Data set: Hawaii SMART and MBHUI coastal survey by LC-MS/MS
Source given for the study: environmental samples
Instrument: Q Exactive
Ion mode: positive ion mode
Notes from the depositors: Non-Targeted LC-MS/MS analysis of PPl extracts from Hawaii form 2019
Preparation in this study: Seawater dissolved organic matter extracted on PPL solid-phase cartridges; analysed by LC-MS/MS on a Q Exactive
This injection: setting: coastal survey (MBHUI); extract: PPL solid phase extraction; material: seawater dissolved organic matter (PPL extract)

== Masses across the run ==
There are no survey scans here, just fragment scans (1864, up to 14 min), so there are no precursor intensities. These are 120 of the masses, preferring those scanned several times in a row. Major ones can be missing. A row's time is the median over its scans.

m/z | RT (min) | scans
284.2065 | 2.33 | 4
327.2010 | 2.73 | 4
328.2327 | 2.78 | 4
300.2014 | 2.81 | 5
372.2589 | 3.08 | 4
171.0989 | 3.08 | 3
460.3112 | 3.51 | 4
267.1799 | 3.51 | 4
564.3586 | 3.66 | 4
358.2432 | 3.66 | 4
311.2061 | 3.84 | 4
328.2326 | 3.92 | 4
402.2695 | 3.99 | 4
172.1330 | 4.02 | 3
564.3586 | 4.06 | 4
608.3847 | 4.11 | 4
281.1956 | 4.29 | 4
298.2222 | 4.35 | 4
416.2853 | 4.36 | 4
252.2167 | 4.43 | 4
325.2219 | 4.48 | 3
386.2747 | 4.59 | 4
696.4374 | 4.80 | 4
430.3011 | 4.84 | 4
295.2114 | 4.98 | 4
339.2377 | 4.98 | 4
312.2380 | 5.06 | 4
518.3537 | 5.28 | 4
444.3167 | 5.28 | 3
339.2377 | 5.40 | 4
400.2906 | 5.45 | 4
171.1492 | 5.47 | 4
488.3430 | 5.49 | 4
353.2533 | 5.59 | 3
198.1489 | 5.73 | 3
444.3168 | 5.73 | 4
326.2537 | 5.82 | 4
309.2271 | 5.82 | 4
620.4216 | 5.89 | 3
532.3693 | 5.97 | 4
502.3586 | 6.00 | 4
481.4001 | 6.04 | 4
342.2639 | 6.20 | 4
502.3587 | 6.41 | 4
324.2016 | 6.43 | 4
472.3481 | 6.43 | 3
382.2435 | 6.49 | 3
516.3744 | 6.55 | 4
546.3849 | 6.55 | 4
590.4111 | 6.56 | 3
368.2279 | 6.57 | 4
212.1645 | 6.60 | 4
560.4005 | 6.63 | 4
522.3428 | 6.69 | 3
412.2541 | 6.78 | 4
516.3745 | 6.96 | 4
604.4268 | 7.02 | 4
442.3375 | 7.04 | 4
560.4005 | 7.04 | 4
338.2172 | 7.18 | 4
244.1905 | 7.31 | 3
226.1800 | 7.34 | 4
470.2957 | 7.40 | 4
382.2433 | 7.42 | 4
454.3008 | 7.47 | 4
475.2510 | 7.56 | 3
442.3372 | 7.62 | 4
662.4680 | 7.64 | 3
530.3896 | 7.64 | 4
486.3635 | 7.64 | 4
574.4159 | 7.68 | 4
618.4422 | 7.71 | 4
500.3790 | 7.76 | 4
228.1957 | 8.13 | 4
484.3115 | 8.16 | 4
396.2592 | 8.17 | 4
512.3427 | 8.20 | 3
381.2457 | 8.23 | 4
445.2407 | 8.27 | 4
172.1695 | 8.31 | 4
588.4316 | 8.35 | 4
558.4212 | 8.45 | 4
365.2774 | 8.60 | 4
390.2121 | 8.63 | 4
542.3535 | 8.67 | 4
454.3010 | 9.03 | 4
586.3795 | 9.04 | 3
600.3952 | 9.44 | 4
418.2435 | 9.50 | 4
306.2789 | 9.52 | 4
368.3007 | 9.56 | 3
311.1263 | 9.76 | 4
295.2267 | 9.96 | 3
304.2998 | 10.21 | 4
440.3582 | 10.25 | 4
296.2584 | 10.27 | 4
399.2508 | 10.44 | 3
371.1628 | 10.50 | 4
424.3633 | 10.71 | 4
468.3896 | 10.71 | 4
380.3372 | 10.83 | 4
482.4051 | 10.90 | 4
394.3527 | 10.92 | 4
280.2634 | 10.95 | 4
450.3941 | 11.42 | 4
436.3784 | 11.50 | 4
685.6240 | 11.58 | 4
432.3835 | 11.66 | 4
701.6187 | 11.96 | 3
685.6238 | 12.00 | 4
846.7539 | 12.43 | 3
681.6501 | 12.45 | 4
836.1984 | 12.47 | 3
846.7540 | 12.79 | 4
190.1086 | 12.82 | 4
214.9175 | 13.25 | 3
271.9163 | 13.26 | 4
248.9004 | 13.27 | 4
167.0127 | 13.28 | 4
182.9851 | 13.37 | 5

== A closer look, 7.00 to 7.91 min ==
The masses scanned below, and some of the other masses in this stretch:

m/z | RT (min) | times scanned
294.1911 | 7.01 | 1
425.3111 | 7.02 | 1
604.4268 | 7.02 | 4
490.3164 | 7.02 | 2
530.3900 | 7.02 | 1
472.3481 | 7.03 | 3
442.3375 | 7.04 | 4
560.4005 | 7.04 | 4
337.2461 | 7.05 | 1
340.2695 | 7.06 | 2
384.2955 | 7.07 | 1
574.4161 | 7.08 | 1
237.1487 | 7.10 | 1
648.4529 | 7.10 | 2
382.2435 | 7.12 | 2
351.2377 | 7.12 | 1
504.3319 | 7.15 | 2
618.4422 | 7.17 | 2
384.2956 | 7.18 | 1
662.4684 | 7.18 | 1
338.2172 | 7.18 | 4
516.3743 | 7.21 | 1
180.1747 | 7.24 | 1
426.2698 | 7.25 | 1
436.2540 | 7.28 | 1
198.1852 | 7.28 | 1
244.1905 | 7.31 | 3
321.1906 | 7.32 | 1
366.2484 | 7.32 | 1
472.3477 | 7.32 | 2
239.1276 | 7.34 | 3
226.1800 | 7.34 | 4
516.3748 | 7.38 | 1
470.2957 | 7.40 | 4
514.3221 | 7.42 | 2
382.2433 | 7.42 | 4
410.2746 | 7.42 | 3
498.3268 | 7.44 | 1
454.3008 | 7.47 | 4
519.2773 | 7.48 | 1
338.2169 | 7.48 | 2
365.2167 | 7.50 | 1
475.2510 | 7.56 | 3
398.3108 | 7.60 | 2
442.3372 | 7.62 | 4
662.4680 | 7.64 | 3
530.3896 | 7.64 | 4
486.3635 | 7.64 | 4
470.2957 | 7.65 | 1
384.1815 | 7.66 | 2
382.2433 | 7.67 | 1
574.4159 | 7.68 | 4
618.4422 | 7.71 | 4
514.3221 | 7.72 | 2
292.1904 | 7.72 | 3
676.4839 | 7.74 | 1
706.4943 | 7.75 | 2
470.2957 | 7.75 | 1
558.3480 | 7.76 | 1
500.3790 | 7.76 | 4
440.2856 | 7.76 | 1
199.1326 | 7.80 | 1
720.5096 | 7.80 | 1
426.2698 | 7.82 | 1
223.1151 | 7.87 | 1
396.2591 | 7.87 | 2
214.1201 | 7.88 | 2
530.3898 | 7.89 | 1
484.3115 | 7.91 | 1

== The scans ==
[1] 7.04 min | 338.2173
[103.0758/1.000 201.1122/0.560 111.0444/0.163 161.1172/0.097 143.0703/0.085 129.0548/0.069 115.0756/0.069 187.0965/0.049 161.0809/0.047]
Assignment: Likely formula C15H28O7 ([M+NH4]+, ion C15H32NO7+).
Annotated peaks:
- 103.0758 = C5H11O2+
- 111.0444 = C6H7O2+
- 115.0756 = C6H11O2+
- 129.0548 = C6H9O3+
- 143.0703 = C7H11O3+
- 161.0809 = C7H13O4+
- 161.1172 = C8H17O3+

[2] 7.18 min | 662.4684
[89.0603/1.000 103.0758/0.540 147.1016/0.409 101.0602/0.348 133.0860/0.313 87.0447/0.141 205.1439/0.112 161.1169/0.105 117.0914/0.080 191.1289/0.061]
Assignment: Likely formula C31H64O13 ([M+NH4]+, ion C31H68NO13+).
Annotated peaks:
- 87.0447 = C4H7O2+
- 89.0603 = C4H9O2+
- 101.0602 = C5H9O2+
- 103.0758 = C5H11O2+
- 117.0914 = C6H13O2+
- 133.0860 = C6H13O3+
- 147.1016 = C7H15O3+
- 161.1169 = C8H17O3+
- 191.1289 = C9H19O4+
- 205.1439 = C10H21O4+

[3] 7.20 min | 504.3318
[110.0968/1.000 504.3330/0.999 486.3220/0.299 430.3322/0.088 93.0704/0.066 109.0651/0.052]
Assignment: The ion is C29H46NO6+.
Annotated peaks:
- 93.0704 = C7H9+
- 109.0651 = C7H9O+
- 110.0968 = C7H12N+
- 430.3322 = C27H44NO3+ (loss of C2H2O3)
- 486.3220 = C29H44NO5+ (loss of H2O)
- 504.3330 = C29H46NO6+ (precursor)

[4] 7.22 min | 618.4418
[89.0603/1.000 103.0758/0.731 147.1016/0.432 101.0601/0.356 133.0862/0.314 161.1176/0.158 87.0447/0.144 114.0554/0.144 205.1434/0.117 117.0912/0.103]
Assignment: Likely formula C29H60O12 ([M+NH4]+, ion C29H64NO12+).
Annotated peaks:
- 87.0447 = C4H7O2+
- 89.0603 = C4H9O2+
- 101.0601 = C5H9O2+
- 103.0758 = C5H11O2+
- 117.0912 = C6H13O2+
- 133.0862 = C6H13O3+
- 147.1016 = C7H15O3+
- 161.1176 = C8H17O3+
- 205.1434 = C10H21O4+

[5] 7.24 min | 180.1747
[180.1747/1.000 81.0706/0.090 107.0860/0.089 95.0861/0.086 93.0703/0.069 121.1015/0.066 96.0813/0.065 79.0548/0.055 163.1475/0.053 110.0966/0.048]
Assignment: The ion is C12H22N+. Possibly formed in the source.
Annotated peaks:
- 79.0548 = C6H7+
- 81.0706 = C6H9+ (loss of C6H13N)
- 93.0703 = C7H9+ (loss of C5H13N)
- 95.0861 = C7H11+ (loss of C5H11N)
- 96.0813 = C6H10N+ (loss of C6H12)
- 107.0860 = C8H11+ (loss of C4H11N)
- 110.0966 = C7H12N+ (loss of C5H10)
- 121.1015 = C9H13+ (loss of C3H9N)
- 180.1747 = C12H22N+ (precursor)

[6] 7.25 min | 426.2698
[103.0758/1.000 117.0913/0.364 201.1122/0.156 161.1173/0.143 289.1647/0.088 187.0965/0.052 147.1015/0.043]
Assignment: Likely formula C19H36O9 ([M+NH4]+, ion C19H40NO9+).
Annotated peaks:
- 103.0758 = C5H11O2+
- 117.0913 = C6H13O2+
- 147.1015 = C7H15O3+
- 161.1173 = C8H17O3+
- 187.0965 = C9H15O4+
- 201.1122 = C10H17O4+

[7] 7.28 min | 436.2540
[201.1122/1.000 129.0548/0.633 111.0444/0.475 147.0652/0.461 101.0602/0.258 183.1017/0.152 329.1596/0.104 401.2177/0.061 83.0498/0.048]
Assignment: [M+NH4]+ of C20H34O9, probably (AA-BD)2 linear, O=C(O)CCCCC(=O)OCCCCOC(=O)CCCCC(=O)OCCCCO. Class: Hydroxy acids and derivatives.
Ranked candidates for C20H34O9 [M+NH4]+:
- (AA-BD)2 linear, O=C(O)CCCCC(=O)OCCCCOC(=O)CCCCC(=O)OCCCCO: 82%
- not listed: 18%
Annotated peaks:
- 83.0498 = C5H7O+
- 101.0602 = C5H9O2+
- 111.0444 = C6H7O2+
- 129.0548 = C6H9O3+
- 147.0652 = C6H11O4+
- 183.1017 = C10H15O3+
- 201.1122 = C10H17O4+
- 401.2177 = C20H33O8+ (loss of H2O + NH3)

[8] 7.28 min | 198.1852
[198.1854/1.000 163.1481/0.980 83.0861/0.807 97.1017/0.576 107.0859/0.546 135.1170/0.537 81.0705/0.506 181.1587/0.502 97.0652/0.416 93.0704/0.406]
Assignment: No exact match. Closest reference: 3-hydroxylauric acid, CCCCCCCCCC(O)CC(=O)O ([M+H-H2O]+ 199.1693), shifted by -0.9840 (+HN -O). That gives C12H24NO+. Reads as O replaced by NH (such as acid to amide). The formula is firmer than the structure.
Annotated peaks:
- 81.0705 = C6H9+
- 83.0861 = C6H11+
- 93.0704 = C7H9+
- 97.0652 = C6H9O+
- 97.1017 = C7H13+
- 107.0859 = C8H11+
- 135.1170 = C10H15+
- 163.1481 = C12H19+ (loss of H2O + NH3)
- 181.1587 = C12H21O+ (loss of NH3)
- 198.1854 = C12H24NO+ (precursor)

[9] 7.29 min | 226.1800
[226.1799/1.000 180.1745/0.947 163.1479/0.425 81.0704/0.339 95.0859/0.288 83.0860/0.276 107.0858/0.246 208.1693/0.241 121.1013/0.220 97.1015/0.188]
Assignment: The ion is C13H24NO2+.
Ranked candidates:
- 13-amino-13-oxotridecanoic acid, NC(=O)CCCCCCCCCCCC(=O)O as [M+H-H2O]+ (in silico): 9%
- azacyclotetradecane-2,14-dione, O=C1CCCCCCCCCCCC(=O)N1 as [M+H]+: 3%
- 12-(methylamino)-12-oxododecanoic acid, CNC(=O)CCCCCCCCCCC(=O)O as [M+H-H2O]+: 3%
- not listed: 85%
Annotated peaks:
- 81.0704 = C6H9+
- 83.0860 = C6H11+
- 95.0859 = C7H11+
- 97.1015 = C7H13+
- 107.0858 = C8H11+
- 121.1013 = C9H13+
- 163.1479 = C12H19+ (loss of CH5NO2)
- 180.1745 = C12H22N+ (loss of CH2O2)
- 208.1693 = C13H22NO+ (loss of H2O)
- 226.1799 = C13H24NO2+ (precursor)

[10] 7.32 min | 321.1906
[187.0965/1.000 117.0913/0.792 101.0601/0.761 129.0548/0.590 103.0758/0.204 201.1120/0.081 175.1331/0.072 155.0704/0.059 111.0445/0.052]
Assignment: Likely formula C15H28O7 ([M+H]+, ion C15H29O7+).
Ranked candidates for C15H28O7 [M+H]+:
- CC(O)COC(C)COC(C)COC(=O)CCCCC(=O)O: 19%
- CC(CO)OCC(C)OCC(C)OC(=O)CCCCC(=O)O: 13%
- O=C(O)CCCCC(=O)OCCCOCCCOCCCO (in silico): 12%
- not listed: 56%
Annotated peaks:
- 101.0601 = C5H9O2+
- 103.0758 = C5H11O2+
- 111.0445 = C6H7O2+
- 117.0913 = C6H13O2+
- 129.0548 = C6H9O3+
- 155.0704 = C8H11O3+
- 175.1331 = C9H19O3+
- 187.0965 = C9H15O4+
- 201.1120 = C10H17O4+

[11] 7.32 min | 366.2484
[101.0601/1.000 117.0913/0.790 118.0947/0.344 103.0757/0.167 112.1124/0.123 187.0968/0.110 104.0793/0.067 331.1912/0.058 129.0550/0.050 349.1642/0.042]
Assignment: Low-mass fragments fit 117.0913 C6H13O2+, 112.1124 C7H14N+, 103.0757 C5H11O2+, 101.0601 C5H9O2+. No formula scored well. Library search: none.

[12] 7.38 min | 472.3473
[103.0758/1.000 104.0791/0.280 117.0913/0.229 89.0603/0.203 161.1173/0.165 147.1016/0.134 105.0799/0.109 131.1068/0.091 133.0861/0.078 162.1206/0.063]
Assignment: Likely formula C22H46O9 ([M+NH4]+, ion C22H50NO9+).
Annotated peaks:
- 89.0603 = C4H9O2+
- 103.0758 = C5H11O2+
- 117.0913 = C6H13O2+
- 131.1068 = C7H15O2+
- 133.0861 = C6H13O3+
- 147.1016 = C7H15O3+
- 161.1173 = C8H17O3+

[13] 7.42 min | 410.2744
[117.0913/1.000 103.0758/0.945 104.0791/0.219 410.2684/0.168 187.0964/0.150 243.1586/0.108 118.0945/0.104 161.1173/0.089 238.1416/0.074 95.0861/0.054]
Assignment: Formula candidates: C19H40NO8+ 0.58. If right, neutral C19H36O8, [M+NH4]+. If C19H40NO8+: peaks explained: 187.0964 C9H15O4+, 161.1173 C8H17O3+, 117.0913 C6H13O2+, 103.0758 C5H11O2+, 95.0861 C7H11+. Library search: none.

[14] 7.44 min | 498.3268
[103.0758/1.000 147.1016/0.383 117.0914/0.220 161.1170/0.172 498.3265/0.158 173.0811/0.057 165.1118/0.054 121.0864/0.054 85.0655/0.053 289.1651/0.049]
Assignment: Tentative composition C23H48NO10+.
Annotated peaks:
- 85.0655 = C5H9O+
- 103.0758 = C5H11O2+
- 117.0914 = C6H13O2+
- 121.0864 = C5H13O3+
- 147.1016 = C7H15O3+
- 161.1170 = C8H17O3+
- 165.1118 = C7H17O4+
- 173.0811 = C8H13O4+
- 498.3265 = C23H48NO10+ (precursor)

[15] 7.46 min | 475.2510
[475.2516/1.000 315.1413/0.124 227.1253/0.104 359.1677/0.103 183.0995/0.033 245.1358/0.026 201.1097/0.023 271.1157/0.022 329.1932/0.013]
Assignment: Likely formula C21H40O10 ([M+Na]+, ion C21H40NaO10+). Another ion of the same compound would help confirm this.
Annotated peaks:
- 183.0995 = C8H16NaO3+
- 201.1097 = C8H18NaO4+
- 227.1253 = C10H20NaO4+
- 245.1358 = C10H22NaO5+
- 271.1157 = C11H20NaO6+
- 359.1677 = C15H28NaO8+
- 475.2516 = C21H40NaO10+ (precursor)

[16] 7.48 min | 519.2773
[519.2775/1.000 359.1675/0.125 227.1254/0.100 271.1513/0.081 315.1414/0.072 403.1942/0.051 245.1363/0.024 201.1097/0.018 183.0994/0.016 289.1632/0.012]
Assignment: Likely formula C23H44O11 ([M+Na]+, ion C23H44NaO11+). Another ion of the same compound would help confirm this.
Annotated peaks:
- 183.0994 = C8H16NaO3+
- 201.1097 = C8H18NaO4+
- 227.1254 = C10H20NaO4+
- 245.1363 = C10H22NaO5+
- 289.1632 = C12H26NaO6+
- 315.1414 = C13H24NaO7+
- 403.1942 = C17H32NaO9+
- 519.2775 = C23H44NaO11+ (precursor)

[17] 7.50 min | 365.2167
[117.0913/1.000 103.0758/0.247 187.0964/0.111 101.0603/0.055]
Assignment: Likely formula C17H32O8 ([M+H]+, ion C17H33O8+).
Annotated peaks:
- 101.0603 = C5H9O2+
- 103.0758 = C5H11O2+
- 117.0913 = C6H13O2+
- 187.0964 = C9H15O4+

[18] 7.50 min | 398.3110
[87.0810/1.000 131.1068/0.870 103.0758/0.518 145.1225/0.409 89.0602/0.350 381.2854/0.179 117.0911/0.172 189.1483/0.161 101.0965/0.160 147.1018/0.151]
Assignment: Likely formula C19H40O7 ([M+NH4]+, ion C19H44NO7+). Class: Organooxygen compounds.
Ranked candidates for C19H40O7 [M+NH4]+:
- CCCCOCCOCCOCCOCCOCCOCCOCCC: 20%
- not listed: 80%
Annotated peaks:
- 87.0810 = C5H11O+
- 89.0602 = C4H9O2+
- 101.0965 = C6H13O+
- 103.0758 = C5H11O2+
- 117.0911 = C6H13O2+
- 131.1068 = C7H15O2+
- 145.1225 = C8H17O2+
- 147.1018 = C7H15O3+
- 189.1483 = C10H21O3+
- 381.2854 = C19H41O7+ (loss of NH3)

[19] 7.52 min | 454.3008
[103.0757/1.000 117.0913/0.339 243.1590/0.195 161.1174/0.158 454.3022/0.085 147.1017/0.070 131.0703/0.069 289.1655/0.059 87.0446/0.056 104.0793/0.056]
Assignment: Likely formula C21H40O9 ([M+NH4]+, ion C21H44NO9+).
Annotated peaks:
- 87.0446 = C4H7O2+
- 103.0757 = C5H11O2+
- 117.0913 = C6H13O2+
- 131.0703 = C6H11O3+
- 147.1017 = C7H15O3+
- 161.1174 = C8H17O3+
- 243.1590 = C13H23O4+
- 454.3022 = C21H44NO9+ (precursor)

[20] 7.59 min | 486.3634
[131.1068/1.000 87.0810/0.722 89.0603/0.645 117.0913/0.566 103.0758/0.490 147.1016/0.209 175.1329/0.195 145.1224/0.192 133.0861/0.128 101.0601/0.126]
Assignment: Likely formula C23H48O9 ([M+NH4]+, ion C23H52NO9+).
Ranked candidates for C23H48O9 [M+NH4]+:
- CCCCOCCOCCOCCOCCOCCOCCOCCOCCOCCC (in silico): 9%
- CCCCOCCOCCOCCOCCOCCOCCOCCOCCOC(C)C: 8%
- not listed: 83%
Annotated peaks:
- 87.0810 = C5H11O+
- 89.0603 = C4H9O2+
- 101.0601 = C5H9O2+
- 103.0758 = C5H11O2+
- 117.0913 = C6H13O2+
- 131.1068 = C7H15O2+
- 133.0861 = C6H13O3+
- 145.1224 = C8H17O2+
- 147.1016 = C7H15O3+
- 175.1329 = C9H19O3+

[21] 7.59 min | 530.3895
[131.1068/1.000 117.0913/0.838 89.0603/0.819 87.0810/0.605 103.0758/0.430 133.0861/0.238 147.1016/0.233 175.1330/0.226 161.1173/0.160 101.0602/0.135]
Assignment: Likely formula C25H52O10 ([M+NH4]+, ion C25H56NO10+).
Ranked candidates for C25H52O10 [M+NH4]+:
- CCCCOCCOCCOCCOCCOCCOCCOCCOCCOCCOC(C)C: 16%
- CCCCOCCOCCOCCOCCOCCOCCOCCOCCOCCOCCC (in silico): 5%
- not listed: 79%
Annotated peaks:
- 87.0810 = C5H11O+
- 89.0603 = C4H9O2+
- 101.0602 = C5H9O2+
- 103.0758 = C5H11O2+
- 117.0913 = C6H13O2+
- 131.1068 = C7H15O2+
- 133.0861 = C6H13O3+
- 147.1016 = C7H15O3+
- 161.1173 = C8H17O3+
- 175.1330 = C9H19O3+

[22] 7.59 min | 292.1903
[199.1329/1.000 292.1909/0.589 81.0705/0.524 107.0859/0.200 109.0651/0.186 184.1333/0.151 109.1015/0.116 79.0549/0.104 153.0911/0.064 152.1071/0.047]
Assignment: The ion is C17H26NO3+.
Annotated peaks:
- 79.0549 = C6H7+
- 81.0705 = C6H9+
- 107.0859 = C8H11+
- 109.0651 = C7H9O+
- 109.1015 = C8H13+
- 152.1071 = C9H14NO+
- 153.0911 = C9H13O2+
- 184.1333 = C10H18NO2+
- 199.1329 = C11H19O3+ (loss of C6H7N)
- 292.1909 = C17H26NO3+ (precursor)

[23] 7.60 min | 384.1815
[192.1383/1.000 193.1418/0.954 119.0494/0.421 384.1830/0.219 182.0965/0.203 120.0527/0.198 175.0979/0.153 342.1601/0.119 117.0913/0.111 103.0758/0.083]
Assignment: Low-mass fragments fit 117.0913 C6H13O2+, 103.0758 C5H11O2+. No formula scored well. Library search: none.

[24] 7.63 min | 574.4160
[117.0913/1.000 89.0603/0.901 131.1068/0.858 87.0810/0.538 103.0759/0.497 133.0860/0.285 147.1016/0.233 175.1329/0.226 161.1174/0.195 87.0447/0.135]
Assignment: Likely formula C27H56O11 ([M+NH4]+, ion C27H60NO11+).
Ranked candidates for C27H56O11 [M+NH4]+:
- CCCCOCCOCCOCCOCCOCCOCCOCCOCCOCCOCCOCCC: 16%
- CCCCOCCOCCOCCOCCOCCOCCOCCOCCOCCOCCOC(C)C: 7%
- not listed: 77%
Annotated peaks:
- 87.0447 = C4H7O2+
- 87.0810 = C5H11O+
- 89.0603 = C4H9O2+
- 103.0759 = C5H11O2+
- 117.0913 = C6H13O2+
- 131.1068 = C7H15O2+
- 133.0860 = C6H13O3+
- 147.1016 = C7H15O3+
- 161.1174 = C8H17O3+
- 175.1329 = C9H19O3+

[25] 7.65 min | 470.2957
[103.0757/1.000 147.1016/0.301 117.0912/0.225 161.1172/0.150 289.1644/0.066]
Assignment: Likely formula C21H40O10 ([M+NH4]+, ion C21H44NO10+).
Annotated peaks:
- 103.0757 = C5H11O2+
- 117.0912 = C6H13O2+
- 147.1016 = C7H15O3+
- 161.1172 = C8H17O3+

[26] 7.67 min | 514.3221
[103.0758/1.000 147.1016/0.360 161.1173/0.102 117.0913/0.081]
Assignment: Likely formula C23H44O11 ([M+NH4]+, ion C23H48NO11+).
Annotated peaks:
- 103.0758 = C5H11O2+
- 117.0913 = C6H13O2+
- 147.1016 = C7H15O3+
- 161.1173 = C8H17O3+

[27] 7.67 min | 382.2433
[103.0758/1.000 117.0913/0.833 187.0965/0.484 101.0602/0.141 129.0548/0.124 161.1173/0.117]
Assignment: Likely formula C17H32O8 ([M+NH4]+, ion C17H36NO8+).
Annotated peaks:
- 101.0602 = C5H9O2+
- 103.0758 = C5H11O2+
- 117.0913 = C6H13O2+
- 129.0548 = C6H9O3+
- 161.1173 = C8H17O3+
- 187.0965 = C9H15O4+

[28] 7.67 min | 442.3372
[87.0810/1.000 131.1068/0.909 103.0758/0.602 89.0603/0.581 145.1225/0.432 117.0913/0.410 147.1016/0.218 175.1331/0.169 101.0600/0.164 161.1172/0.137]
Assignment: Likely formula C21H44O8 ([M+NH4]+, ion C21H48NO8+).
Annotated peaks:
- 87.0810 = C5H11O+
- 89.0603 = C4H9O2+
- 101.0600 = C5H9O2+
- 103.0758 = C5H11O2+
- 117.0913 = C6H13O2+
- 131.1068 = C7H15O2+
- 145.1225 = C8H17O2+
- 147.1016 = C7H15O3+
- 161.1172 = C8H17O3+
- 175.1331 = C9H19O3+

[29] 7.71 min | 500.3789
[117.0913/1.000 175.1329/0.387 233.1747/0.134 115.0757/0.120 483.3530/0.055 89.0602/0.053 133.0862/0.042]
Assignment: [M+NH4]+ of C24H50O9, probably PPG (8), CC(O)COC(C)COC(C)COC(C)COC(C)COC(C)COC(C)COC(C)CO.
Ranked candidates for C24H50O9 [M+NH4]+:
- PPG (8), CC(O)COC(C)COC(C)COC(C)COC(C)COC(C)COC(C)COC(C)CO: 77%
- OCCCOCCCOCCCOCCCOCCCOCCCOCCCOCCCO: 5%
- CC(O)COC(C)COC(C)COC(C)COCC(C)OCC(C)OCC(C)OCC(C)O: 4%
- not listed: 14%
Annotated peaks:
- 89.0602 = C4H9O2+
- 115.0757 = C6H11O2+
- 117.0913 = C6H13O2+
- 133.0862 = C6H13O3+
- 175.1329 = C9H19O3+
- 233.1747 = C12H25O4+
- 483.3530 = C24H51O9+ (loss of NH3)

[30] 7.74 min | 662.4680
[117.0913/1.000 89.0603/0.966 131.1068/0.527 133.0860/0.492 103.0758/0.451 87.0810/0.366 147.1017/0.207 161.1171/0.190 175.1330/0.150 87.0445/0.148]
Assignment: Likely formula C31H64O13 ([M+NH4]+, ion C31H68NO13+).
Annotated peaks:
- 87.0445 = C4H7O2+
- 87.0810 = C5H11O+
- 89.0603 = C4H9O2+
- 103.0758 = C5H11O2+
- 117.0913 = C6H13O2+
- 131.1068 = C7H15O2+
- 133.0860 = C6H13O3+
- 147.1017 = C7H15O3+
- 161.1171 = C8H17O3+
- 175.1330 = C9H19O3+

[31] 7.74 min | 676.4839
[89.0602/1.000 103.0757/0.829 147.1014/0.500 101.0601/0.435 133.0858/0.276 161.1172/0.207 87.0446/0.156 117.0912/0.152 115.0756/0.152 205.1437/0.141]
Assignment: Likely formula C32H66O13 ([M+NH4]+, ion C32H70NO13+).
Annotated peaks:
- 87.0446 = C4H7O2+
- 89.0602 = C4H9O2+
- 101.0601 = C5H9O2+
- 103.0757 = C5H11O2+
- 115.0756 = C6H11O2+
- 117.0912 = C6H13O2+
- 133.0858 = C6H13O3+
- 147.1014 = C7H15O3+
- 161.1172 = C8H17O3+
- 205.1437 = C10H21O4+

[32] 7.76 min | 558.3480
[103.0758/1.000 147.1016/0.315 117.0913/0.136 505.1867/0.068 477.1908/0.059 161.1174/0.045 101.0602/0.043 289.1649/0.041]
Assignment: Tentative composition C25H52NO12+.
Annotated peaks:
- 101.0602 = C5H9O2+
- 103.0758 = C5H11O2+
- 117.0913 = C6H13O2+
- 147.1016 = C7H15O3+
- 161.1174 = C8H17O3+
- 289.1649 = C14H25O6+

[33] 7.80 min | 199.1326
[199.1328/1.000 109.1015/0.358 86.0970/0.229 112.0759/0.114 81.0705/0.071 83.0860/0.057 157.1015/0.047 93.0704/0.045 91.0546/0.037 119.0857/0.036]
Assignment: Low-mass fragments fit 109.1015 C8H13+, 93.0704 C7H9+, 83.0860 C6H11+, 81.0705 C6H9+. No formula scored well. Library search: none.

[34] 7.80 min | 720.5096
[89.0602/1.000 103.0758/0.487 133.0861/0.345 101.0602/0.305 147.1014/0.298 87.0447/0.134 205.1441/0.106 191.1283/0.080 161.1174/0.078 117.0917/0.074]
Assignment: Tentative composition C34H74NO14+.
Annotated peaks:
- 87.0447 = C4H7O2+
- 89.0602 = C4H9O2+
- 101.0602 = C5H9O2+
- 103.0758 = C5H11O2+
- 117.0917 = C6H13O2+
- 133.0861 = C6H13O3+
- 147.1014 = C7H15O3+
- 161.1174 = C8H17O3+
- 191.1283 = C9H19O4+
- 205.1441 = C10H21O4+

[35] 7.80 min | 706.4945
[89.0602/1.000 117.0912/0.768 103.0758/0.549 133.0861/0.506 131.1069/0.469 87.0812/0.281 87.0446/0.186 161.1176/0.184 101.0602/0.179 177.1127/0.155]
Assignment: Tentative composition C33H72NO14+.
Annotated peaks:
- 87.0446 = C4H7O2+
- 87.0812 = C5H11O+
- 89.0602 = C4H9O2+
- 101.0602 = C5H9O2+
- 103.0758 = C5H11O2+
- 117.0912 = C6H13O2+
- 131.1069 = C7H15O2+
- 133.0861 = C6H13O3+
- 161.1176 = C8H17O3+
- 177.1127 = C8H17O4+

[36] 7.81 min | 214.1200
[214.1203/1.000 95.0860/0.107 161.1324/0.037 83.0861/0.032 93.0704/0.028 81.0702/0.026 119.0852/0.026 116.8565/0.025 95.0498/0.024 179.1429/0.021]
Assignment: Low-mass fragments fit 95.0860 C7H11+, 95.0498 C6H7O+, 93.0704 C7H9+, 83.0861 C6H11+, 81.0702 C6H9+. No formula scored well. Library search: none.

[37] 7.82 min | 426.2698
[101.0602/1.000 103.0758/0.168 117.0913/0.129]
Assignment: Likely formula C19H36O9 ([M+NH4]+, ion C19H40NO9+). This scan alone may not settle the call.
Annotated peaks:
- 101.0602 = C5H9O2+
- 103.0758 = C5H11O2+
- 117.0913 = C6H13O2+

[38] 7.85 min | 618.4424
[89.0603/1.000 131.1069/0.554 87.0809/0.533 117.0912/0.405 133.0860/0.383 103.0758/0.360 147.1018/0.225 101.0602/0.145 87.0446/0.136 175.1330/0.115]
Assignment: Likely formula C29H60O12 ([M+NH4]+, ion C29H64NO12+).
Annotated peaks:
- 87.0446 = C4H7O2+
- 87.0809 = C5H11O+
- 89.0603 = C4H9O2+
- 101.0602 = C5H9O2+
- 103.0758 = C5H11O2+
- 117.0912 = C6H13O2+
- 131.1069 = C7H15O2+
- 133.0860 = C6H13O3+
- 147.1018 = C7H15O3+
- 175.1330 = C9H19O3+

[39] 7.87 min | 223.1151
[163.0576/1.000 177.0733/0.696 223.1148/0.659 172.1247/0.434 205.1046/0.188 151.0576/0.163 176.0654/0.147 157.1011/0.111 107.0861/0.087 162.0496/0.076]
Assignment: The ion is C13H19OS+.
Annotated peaks:
- 107.0861 = C8H11+
- 151.0576 = C9H11S+ (loss of C4H8O)
- 157.1011 = C12H13+
- 163.0576 = C10H11S+ (loss of C3H8O)
- 172.1247 = C13H16+•
- 176.0654 = C11H12S+•
- 177.0733 = C11H13S+ (loss of C2H6O)
- 205.1046 = C13H17S+ (loss of H2O)
- 223.1148 = C13H19OS+ (precursor)

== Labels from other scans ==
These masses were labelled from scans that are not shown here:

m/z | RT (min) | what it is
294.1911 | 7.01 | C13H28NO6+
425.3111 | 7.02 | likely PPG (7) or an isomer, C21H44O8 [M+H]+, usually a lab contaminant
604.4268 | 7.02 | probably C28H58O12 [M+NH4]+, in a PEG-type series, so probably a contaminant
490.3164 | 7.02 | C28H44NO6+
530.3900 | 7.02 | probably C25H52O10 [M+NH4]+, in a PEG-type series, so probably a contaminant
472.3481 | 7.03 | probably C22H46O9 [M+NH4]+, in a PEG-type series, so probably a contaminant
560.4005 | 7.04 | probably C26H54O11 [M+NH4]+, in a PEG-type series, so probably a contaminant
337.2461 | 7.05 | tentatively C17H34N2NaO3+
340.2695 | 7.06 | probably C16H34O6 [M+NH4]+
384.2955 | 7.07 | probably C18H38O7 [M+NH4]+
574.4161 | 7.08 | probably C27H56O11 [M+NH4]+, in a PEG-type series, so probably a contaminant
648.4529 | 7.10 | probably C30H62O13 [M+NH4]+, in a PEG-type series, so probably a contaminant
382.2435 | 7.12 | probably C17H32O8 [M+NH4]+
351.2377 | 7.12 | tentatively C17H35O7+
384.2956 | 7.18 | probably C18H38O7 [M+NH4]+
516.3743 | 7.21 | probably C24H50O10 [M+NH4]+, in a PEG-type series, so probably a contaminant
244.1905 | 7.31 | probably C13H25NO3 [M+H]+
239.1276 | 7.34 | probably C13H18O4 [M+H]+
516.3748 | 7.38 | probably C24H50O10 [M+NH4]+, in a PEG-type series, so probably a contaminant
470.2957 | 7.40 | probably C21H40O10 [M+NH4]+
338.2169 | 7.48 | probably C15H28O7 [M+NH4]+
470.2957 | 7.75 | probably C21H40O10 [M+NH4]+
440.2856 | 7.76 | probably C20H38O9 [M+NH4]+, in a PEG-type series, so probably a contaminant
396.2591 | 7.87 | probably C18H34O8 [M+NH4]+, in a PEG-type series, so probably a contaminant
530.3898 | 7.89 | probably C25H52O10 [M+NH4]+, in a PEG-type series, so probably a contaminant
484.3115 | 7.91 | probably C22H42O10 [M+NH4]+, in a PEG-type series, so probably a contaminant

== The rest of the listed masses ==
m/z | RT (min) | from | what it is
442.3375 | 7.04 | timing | probably [M+NH4]+ of the molecule that gives 425.3111 (likely PPG (7) or an isomer), usually a lab contaminant
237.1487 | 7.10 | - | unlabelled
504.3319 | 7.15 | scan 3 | C29H46NO6+
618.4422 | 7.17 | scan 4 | probably C29H60O12 [M+NH4]+, in a PEG-type series, so probably a contaminant
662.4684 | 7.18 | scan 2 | probably C31H64O13 [M+NH4]+, in a PEG-type series, so probably a contaminant
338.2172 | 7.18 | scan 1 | probably C15H28O7 [M+NH4]+
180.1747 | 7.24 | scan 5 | C12H22N+
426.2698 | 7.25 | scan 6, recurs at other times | probably C19H36O9 [M+NH4]+ (perhaps background, or a peak's tail)
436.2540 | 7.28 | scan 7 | likely (AA-BD)2 linear, C20H34O9 [M+NH4]+, usually a lab contaminant
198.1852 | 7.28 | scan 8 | C12H24NO+
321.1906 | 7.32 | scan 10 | probably C15H28O7 [M+H]+
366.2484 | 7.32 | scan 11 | unlabelled
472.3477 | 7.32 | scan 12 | probably C22H46O9 [M+NH4]+, in a PEG-type series, so probably a contaminant
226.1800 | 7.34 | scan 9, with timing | probably [M+H-H2O]+ of the molecule that gives 244.1905 (C13H25NO3)
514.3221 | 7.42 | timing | probably [M+NH4]+ of the molecule that gives 519.2773 (C23H44O11)
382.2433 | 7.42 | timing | probably [M+NH4]+ of the molecule that gives 365.2167 (C17H32O8)
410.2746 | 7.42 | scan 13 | unlabelled
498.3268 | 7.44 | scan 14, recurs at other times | tentatively C23H48NO10+ (perhaps background, or a peak's tail)
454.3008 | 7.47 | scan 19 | probably C21H40O9 [M+NH4]+
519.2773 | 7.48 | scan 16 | probably C23H44O11 [M+Na]+
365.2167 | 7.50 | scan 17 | probably C17H32O8 [M+H]+
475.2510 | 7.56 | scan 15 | probably C21H40O10 [M+Na]+
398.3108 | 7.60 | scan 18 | probably C19H40O7 [M+NH4]+, in a PEG-type series, so probably a contaminant
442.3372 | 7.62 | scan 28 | probably C21H44O8 [M+NH4]+, in a PEG-type series, so probably a contaminant
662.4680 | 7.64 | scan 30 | probably C31H64O13 [M+NH4]+, in a PEG-type series, so probably a contaminant
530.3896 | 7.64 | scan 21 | probably C25H52O10 [M+NH4]+, in a PEG-type series, so probably a contaminant
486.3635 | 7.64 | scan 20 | probably C23H48O9 [M+NH4]+, in a PEG-type series, so probably a contaminant
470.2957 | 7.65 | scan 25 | probably C21H40O10 [M+NH4]+
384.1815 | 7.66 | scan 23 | unlabelled
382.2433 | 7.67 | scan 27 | probably C17H32O8 [M+NH4]+
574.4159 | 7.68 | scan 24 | probably C27H56O11 [M+NH4]+, in a PEG-type series, so probably a contaminant
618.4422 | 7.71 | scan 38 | probably C29H60O12 [M+NH4]+, in a PEG-type series, so probably a contaminant
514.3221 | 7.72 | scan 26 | probably C23H44O11 [M+NH4]+
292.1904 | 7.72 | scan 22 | C17H26NO3+
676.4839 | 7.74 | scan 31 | probably C32H66O13 [M+NH4]+, in a PEG-type series, so probably a contaminant
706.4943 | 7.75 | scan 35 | tentatively C33H72NO14+, in a PEG-type series, so probably a contaminant
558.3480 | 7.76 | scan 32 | tentatively C25H52NO12+
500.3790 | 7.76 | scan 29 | likely PPG (8), C24H50O9 [M+NH4]+, usually a lab contaminant
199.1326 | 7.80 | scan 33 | unlabelled
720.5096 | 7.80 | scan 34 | tentatively C34H74NO14+, in a PEG-type series, so probably a contaminant
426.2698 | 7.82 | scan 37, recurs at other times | probably C19H36O9 [M+NH4]+ (perhaps background, or a peak's tail)
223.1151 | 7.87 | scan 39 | C13H19OS+
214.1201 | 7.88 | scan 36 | unlabelled

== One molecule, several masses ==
- At 7.02 min, 2 masses probably come from one molecule, likely PPG (7) or an isomer (C21H44O8), usually a lab contaminant: 425.3111 [M+H]+ and 442.3375 [M+NH4]+.
- At 7.31 min, 2 masses probably come from one molecule, C13H25NO3: 244.1905 [M+H]+ and 226.1800 [M+H-H2O]+.
- At 7.48 min, 2 masses probably come from one molecule, C23H44O11: 519.2773 [M+Na]+ and 514.3221 [M+NH4]+.
- At 7.50 min, 2 masses probably come from one molecule, C17H32O8: 365.2167 [M+H]+ and 382.2433 [M+NH4]+.